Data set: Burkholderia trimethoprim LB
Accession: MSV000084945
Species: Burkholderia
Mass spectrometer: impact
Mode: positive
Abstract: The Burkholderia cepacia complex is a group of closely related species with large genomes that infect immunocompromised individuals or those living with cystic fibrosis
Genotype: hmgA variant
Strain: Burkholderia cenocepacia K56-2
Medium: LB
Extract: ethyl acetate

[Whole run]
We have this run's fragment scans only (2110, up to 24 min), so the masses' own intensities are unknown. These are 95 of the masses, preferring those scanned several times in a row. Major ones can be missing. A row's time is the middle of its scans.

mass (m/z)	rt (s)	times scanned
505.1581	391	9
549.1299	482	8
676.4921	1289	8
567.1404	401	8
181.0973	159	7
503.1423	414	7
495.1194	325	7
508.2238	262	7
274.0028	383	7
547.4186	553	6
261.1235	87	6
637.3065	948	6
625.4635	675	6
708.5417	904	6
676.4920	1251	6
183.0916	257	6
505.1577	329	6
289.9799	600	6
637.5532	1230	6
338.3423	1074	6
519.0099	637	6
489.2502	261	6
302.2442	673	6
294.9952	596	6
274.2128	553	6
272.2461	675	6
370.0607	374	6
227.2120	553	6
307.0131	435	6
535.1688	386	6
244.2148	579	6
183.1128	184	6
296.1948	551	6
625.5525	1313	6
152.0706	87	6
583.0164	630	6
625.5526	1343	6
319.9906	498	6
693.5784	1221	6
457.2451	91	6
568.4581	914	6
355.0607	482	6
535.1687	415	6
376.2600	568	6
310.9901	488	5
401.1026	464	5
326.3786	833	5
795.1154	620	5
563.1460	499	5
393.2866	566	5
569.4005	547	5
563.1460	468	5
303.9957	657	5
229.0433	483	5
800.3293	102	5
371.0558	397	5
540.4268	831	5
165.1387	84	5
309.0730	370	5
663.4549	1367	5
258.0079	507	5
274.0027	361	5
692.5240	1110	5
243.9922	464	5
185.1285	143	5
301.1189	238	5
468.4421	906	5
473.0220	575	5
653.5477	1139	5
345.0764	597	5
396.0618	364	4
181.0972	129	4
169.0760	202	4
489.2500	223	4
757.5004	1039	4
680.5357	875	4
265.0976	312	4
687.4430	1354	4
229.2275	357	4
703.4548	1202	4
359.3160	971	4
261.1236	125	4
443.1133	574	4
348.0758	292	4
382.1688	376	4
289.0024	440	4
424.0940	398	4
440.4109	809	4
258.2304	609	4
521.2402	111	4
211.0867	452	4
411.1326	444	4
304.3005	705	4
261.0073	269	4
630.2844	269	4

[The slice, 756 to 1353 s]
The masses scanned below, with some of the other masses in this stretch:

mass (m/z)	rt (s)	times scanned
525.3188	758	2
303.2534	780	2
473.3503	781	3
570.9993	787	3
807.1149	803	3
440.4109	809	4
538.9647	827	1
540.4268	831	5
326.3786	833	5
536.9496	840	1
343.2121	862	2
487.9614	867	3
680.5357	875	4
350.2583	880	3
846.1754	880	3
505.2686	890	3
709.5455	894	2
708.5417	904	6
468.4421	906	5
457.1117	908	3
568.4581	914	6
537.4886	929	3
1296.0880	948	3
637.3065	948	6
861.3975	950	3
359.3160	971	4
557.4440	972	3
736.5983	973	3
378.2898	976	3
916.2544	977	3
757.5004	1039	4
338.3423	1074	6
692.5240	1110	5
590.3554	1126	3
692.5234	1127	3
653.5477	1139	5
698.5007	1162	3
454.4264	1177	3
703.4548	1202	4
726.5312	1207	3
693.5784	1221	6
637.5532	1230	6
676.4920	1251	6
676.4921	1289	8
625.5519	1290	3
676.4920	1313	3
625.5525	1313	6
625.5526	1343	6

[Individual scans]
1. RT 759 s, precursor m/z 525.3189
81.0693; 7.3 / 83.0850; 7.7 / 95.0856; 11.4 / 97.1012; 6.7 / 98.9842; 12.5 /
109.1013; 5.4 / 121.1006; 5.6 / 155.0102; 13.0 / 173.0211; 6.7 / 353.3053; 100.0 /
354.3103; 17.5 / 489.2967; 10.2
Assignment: Ion C25H50O9P+, likely [M+H]+ of C25H49O9P; structure open. (p = 0.98). Likely class: Glycerophospholipids.
Annotated peaks: 81.0693: C6H9+; 83.0850: C6H11+; 95.0856: C7H11+; 97.1012: C7H13+; 98.9842: H4O4P+; 109.1013: C8H13+; 121.1006: C9H13+; 155.0102: C3H8O5P+; 173.0211: C3H10O6P+; 353.3053: C22H41O3+; 489.2967: C25H46O7P+

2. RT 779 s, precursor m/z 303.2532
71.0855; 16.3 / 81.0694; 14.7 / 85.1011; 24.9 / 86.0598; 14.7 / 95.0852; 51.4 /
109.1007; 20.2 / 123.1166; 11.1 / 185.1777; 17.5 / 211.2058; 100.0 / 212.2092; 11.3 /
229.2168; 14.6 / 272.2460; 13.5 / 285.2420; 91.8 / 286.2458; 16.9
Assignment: Tentatively the lipid MG 14:0 (C17H34O4, [M+H]+). (p = 0.61).
Annotated peaks: 71.0855: C5H11+; 81.0694: C6H9+; 85.1011: C6H13+; 95.0852: C7H11+; 109.1007: C8H13+; 123.1166: C9H15+; 211.2058: C14H27O+; 229.2168: C14H29O2+; 285.2420: C17H33O3+

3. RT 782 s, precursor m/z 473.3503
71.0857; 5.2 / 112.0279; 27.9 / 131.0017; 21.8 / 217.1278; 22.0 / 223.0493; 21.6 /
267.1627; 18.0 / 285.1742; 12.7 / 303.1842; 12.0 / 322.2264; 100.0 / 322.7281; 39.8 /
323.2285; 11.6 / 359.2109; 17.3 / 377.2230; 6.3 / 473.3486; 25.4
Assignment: Small ions: 71.0857 C5H11+.

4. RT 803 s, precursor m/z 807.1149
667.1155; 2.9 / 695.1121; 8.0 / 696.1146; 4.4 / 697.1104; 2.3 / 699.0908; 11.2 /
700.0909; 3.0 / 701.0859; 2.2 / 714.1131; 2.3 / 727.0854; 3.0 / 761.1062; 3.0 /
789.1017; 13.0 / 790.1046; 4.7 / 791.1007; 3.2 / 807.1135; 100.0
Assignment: Losses from the precursor: H2O to 789.1017, CH2O2 to 761.1062.

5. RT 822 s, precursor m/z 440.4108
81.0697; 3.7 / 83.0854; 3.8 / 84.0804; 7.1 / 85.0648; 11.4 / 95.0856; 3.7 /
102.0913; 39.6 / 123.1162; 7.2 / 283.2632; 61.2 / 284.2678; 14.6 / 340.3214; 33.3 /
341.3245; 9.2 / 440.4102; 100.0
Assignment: Ion C27H54NO3+, likely [M+H]+ of C27H53NO3; structure open. (p = 0.93). Likely class: Fatty Acyls.
Chance of each structure for C27H53NO3 [M+H]+: CCCCCCCCCCCCCCCC(=O)OCCN1C(C)(C)CC(O)CC1(C)C (in silico) (21%); not listed (79%)
Annotated peaks: 81.0697: C6H9+; 83.0854: C6H11+; 84.0804: C5H10N+; 85.0648: C5H9O+; 95.0856: C7H11+; 102.0913: C5H12NO+; 123.1162: C9H15+; 283.2632: C18H35O2+; 340.3214: C21H42NO2+; 440.4102: C27H54NO3+ precursor

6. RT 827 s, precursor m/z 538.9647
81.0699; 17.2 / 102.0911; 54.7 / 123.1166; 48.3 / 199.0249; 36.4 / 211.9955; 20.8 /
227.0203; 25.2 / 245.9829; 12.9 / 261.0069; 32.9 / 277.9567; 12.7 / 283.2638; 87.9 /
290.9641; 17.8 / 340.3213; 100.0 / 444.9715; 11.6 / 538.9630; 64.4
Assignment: Small ions: 123.1166 C9H15+, 102.0911 C5H12NO+, 81.0699 C6H9+.

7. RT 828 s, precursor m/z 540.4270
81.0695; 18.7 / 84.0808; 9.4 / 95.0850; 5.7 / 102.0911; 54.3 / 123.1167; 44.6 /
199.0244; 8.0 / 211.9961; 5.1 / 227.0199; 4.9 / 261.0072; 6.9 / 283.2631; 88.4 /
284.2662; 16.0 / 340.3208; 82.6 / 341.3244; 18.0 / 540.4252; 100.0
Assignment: Ion C31H58NO6+, likely [M+H]+ of C31H57NO6; structure open. (p = 0.93). Likely class: Fatty Acyls.
Chance of each structure for C31H57NO6 [M+H]+: CCCCCCCCCCCCCCCC(=O)OCCN1C(C)(C)CC(OC(=O)CCC(=O)O)CC1(C)C (in silico) (23%); not listed (77%)
Annotated peaks: 81.0695: C6H9+; 84.0808: C5H10N+; 95.0850: C7H11+; 102.0911: C5H12NO+; 123.1167: C9H15+; 199.0244: C8H7O6+; 283.2631: C18H35O2+; 340.3208: C21H42NO2+; 540.4252: C31H58NO6+ precursor

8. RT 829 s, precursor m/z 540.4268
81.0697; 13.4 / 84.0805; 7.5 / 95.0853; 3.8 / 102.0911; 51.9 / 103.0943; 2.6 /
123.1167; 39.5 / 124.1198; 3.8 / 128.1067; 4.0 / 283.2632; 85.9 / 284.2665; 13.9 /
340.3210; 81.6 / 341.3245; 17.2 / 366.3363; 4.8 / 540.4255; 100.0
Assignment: Ion C31H58NO6+, likely [M+H]+ of C31H57NO6; structure open. (p = 0.95).
Chance of each structure for C31H57NO6 [M+H]+: CCCCCCCCCCCCCCCC(=O)OCCN1C(C)(C)CC(OC(=O)CCC(=O)O)CC1(C)C (in silico) (23%); not listed (77%)
Annotated peaks: 81.0697: C6H9+; 84.0805: C5H10N+; 95.0853: C7H11+; 102.0911: C5H12NO+; 123.1167: C9H15+; 128.1067: C7H14NO+; 283.2632: C18H35O2+; 340.3210: C21H42NO2+; 366.3363: C23H44NO2+; 540.4255: C31H58NO6+ precursor

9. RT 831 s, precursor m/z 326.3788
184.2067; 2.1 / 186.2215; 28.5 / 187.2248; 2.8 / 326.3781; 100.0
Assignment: Didecyl-dimethylammonium, CCCCCCCCCC[N+](C)(C)CCCCCCCCCC or a close isomer (C22H48N, [M]+). (p = 0.96).
Annotated peaks: 186.2215: C12H28N+; 326.3781: C22H48N+ precursor

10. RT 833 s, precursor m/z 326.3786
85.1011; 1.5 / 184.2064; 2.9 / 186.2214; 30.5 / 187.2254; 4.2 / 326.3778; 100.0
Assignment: Didecyl-dimethylammonium, CCCCCCCCCC[N+](C)(C)CCCCCCCCCC or a close isomer (C22H48N, [M]+). (p = 0.96). Likely class: Organonitrogen compounds.
Annotated peaks: 85.1011: C6H13+; 184.2064: C12H26N+; 186.2214: C12H28N+; 326.3778: C22H48N+ precursor

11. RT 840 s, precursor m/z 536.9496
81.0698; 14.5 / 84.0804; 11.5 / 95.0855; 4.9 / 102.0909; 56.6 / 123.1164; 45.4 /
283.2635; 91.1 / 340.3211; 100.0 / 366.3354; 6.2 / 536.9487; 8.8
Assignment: Small ions: 123.1164 C9H15+, 102.0909 C5H12NO+, 84.0804 C5H10N+, 81.0698 C6H9+.

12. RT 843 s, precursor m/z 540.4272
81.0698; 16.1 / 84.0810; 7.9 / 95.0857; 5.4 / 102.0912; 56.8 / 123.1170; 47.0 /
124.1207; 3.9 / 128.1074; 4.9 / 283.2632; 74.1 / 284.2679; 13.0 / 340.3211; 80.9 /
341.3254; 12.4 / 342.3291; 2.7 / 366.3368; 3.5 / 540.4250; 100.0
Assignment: Ion C31H58NO6+, likely [M+H]+ of C31H57NO6; structure open. (p = 0.95). Likely class: Fatty Acyls.
Chance of each structure for C31H57NO6 [M+H]+: CCCCCCCCCCCCCCCC(=O)OCCN1C(C)(C)CC(OC(=O)CCC(=O)O)CC1(C)C (in silico) (23%); not listed (77%)
Annotated peaks: 81.0698: C6H9+; 84.0810: C5H10N+; 95.0857: C7H11+; 102.0912: C5H12NO+; 123.1170: C9H15+; 128.1074: C7H14NO+; 283.2632: C18H35O2+; 340.3211: C21H42NO2+; 366.3368: C23H44NO2+; 540.4250: C31H58NO6+ precursor

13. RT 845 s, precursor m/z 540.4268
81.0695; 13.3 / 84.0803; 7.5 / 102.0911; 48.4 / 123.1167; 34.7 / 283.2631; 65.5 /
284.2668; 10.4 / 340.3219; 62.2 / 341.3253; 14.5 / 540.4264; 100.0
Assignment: Ion formula C31H58NO6+; adduct and structure open. (p = 0.99).
Annotated peaks: 81.0695: C6H9+; 84.0803: C5H10N+; 102.0911: C5H12NO+; 123.1167: C9H15+; 283.2631: C18H35O2+; 340.3219: C21H42NO2+; 540.4264: C31H58NO6+ precursor

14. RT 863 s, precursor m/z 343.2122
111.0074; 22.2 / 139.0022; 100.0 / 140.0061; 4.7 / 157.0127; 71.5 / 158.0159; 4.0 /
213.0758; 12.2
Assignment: Tentatively tributyl (Z)-prop-1-ene-1,2,3-tricarboxylate, CCCCOC(=O)C=C(CC(=O)OCCCC)C(=O)OCCCC or a related isomer (C18H30O6, [M+H]+). (p = 0.52). Likely class: Carboxylic acids and derivatives.
Annotated peaks: 111.0074: C5H3O3+; 157.0127: C6H5O5+; 213.0758: C10H13O5+

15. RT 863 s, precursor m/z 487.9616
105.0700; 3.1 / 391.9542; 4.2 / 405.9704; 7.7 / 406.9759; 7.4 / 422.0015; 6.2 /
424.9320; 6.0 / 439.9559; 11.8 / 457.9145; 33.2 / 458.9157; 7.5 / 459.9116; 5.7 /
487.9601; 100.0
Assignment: Reads as inorganic or metal-containing ion. (p = 0.80)

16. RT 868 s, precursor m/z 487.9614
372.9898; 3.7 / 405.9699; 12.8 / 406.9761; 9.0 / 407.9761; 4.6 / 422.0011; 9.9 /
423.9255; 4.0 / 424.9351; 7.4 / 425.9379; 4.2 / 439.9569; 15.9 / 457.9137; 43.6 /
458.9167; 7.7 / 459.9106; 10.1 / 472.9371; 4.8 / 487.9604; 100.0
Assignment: Reads as inorganic or metal-containing ion. (p = 0.80)

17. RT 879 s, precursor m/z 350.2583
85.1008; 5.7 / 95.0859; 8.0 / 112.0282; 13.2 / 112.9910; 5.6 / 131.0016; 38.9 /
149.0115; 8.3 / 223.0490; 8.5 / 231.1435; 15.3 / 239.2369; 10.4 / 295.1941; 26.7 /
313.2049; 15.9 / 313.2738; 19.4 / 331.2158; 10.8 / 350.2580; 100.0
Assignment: Small ions: 95.0859 C7H11+, 85.1008 C6H13+.

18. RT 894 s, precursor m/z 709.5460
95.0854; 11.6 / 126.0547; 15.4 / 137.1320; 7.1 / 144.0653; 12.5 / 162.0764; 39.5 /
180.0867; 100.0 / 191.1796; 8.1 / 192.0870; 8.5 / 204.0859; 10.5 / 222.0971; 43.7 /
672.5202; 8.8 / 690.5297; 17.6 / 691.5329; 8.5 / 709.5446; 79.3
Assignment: Tentatively Bacteriohopanetetrol carbapseudopentose ether, CC(CCC(O)C(O)C(O)COC1C(N)C(O)C(O)C1(O)CO)C1CCC2(C)C1CCC1(C)C2CCC2C3(C)CCCC(C)(C)C3CCC21C (C41H73NO8, [M+H]+). What was isolated is the M+1 isotope of that ion. (p = 0.54)

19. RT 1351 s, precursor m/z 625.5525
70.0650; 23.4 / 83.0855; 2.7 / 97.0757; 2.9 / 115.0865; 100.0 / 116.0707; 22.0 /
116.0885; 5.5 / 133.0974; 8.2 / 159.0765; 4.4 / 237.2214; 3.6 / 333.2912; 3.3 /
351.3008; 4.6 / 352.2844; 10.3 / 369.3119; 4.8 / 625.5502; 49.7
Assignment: Tentatively CCCCCCCCCCCCCCCC(=O)OC(CCCCCCCCCCCCC)CC(=O)NC(CCCN)C(=O)O or a related isomer (C37H72N2O5, [M+H]+). (p = 0.52). Likely class: Carboxylic acids and derivatives.
Chance of each structure for C37H72N2O5 [M+H]+: CCCCCCCCCCCCCCCC(=O)OC(CCCCCCCCCCCCC)CC(=O)NC(CCCN)C(=O)O (42%); CCCCCCCCCCCCCCCC(=O)OC(CCCCCCCC)CCCCCCC(=O)NC(CCCN)C(=O)O (4%); not listed (54%)
Annotated peaks: 70.0650: C4H8N+; 115.0865: C5H11N2O+; 116.0707: C5H10NO2+; 133.0974: C5H13N2O2+; 159.0765: C6H11N2O3+; 351.3008: C21H39N2O2+; 352.2844: C21H38NO3+; 369.3119: C21H41N2O3+; 625.5502: C37H73N2O5+ precursor

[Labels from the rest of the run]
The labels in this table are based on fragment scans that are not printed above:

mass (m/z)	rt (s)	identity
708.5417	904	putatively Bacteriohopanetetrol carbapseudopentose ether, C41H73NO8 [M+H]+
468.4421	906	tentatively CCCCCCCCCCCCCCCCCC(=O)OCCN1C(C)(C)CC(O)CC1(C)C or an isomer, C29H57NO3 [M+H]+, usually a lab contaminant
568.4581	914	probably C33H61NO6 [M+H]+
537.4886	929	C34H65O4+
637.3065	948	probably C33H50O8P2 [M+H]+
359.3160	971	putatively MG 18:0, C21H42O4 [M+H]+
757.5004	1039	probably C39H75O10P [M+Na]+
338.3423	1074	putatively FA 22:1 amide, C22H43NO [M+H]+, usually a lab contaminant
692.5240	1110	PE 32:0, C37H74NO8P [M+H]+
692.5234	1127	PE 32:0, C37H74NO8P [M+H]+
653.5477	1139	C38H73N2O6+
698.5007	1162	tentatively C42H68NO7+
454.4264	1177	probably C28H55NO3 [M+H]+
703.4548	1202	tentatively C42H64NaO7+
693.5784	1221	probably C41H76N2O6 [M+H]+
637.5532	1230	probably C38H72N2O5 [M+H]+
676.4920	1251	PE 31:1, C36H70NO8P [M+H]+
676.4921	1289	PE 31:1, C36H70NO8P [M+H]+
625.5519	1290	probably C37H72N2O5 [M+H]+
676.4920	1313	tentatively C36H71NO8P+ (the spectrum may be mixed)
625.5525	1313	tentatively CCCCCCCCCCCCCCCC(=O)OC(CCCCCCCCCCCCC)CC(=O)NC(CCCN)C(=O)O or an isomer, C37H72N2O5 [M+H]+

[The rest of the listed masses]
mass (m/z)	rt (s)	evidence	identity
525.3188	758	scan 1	probably C25H49O9P [M+H]+
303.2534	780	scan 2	tentatively MG 14:0, C17H34O4 [M+H]+
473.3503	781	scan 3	unlabelled
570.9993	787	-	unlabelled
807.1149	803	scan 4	unlabelled
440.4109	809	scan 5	probably C27H53NO3 [M+H]+
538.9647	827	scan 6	unlabelled
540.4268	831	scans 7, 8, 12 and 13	probably C31H57NO6 [M+H]+
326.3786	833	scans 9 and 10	Didecyl-dimethylammonium or an isomer, C22H48N [M]+, usually a lab contaminant
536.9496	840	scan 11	unlabelled
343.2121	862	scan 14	tentatively tributyl (Z)-prop-1-ene-1,2,3-tricarboxylate or an isomer, C18H30O6 [M+H]+, usually a lab contaminant
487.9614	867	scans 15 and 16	probably an inorganic or metal-containing ion
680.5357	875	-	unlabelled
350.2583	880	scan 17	unlabelled
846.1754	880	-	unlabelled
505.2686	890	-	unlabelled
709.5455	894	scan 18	perhaps an isotope peak of C41H74NO8+
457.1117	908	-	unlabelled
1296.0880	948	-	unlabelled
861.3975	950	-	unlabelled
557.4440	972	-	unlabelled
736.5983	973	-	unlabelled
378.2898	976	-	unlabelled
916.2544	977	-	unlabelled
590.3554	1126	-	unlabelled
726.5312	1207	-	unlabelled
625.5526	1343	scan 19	tentatively CCCCCCCCCCCCCCCC(=O)OC(CCCCCCCCCCCCC)CC(=O)NC(CCCN)C(=O)O or an isomer, C37H72N2O5 [M+H]+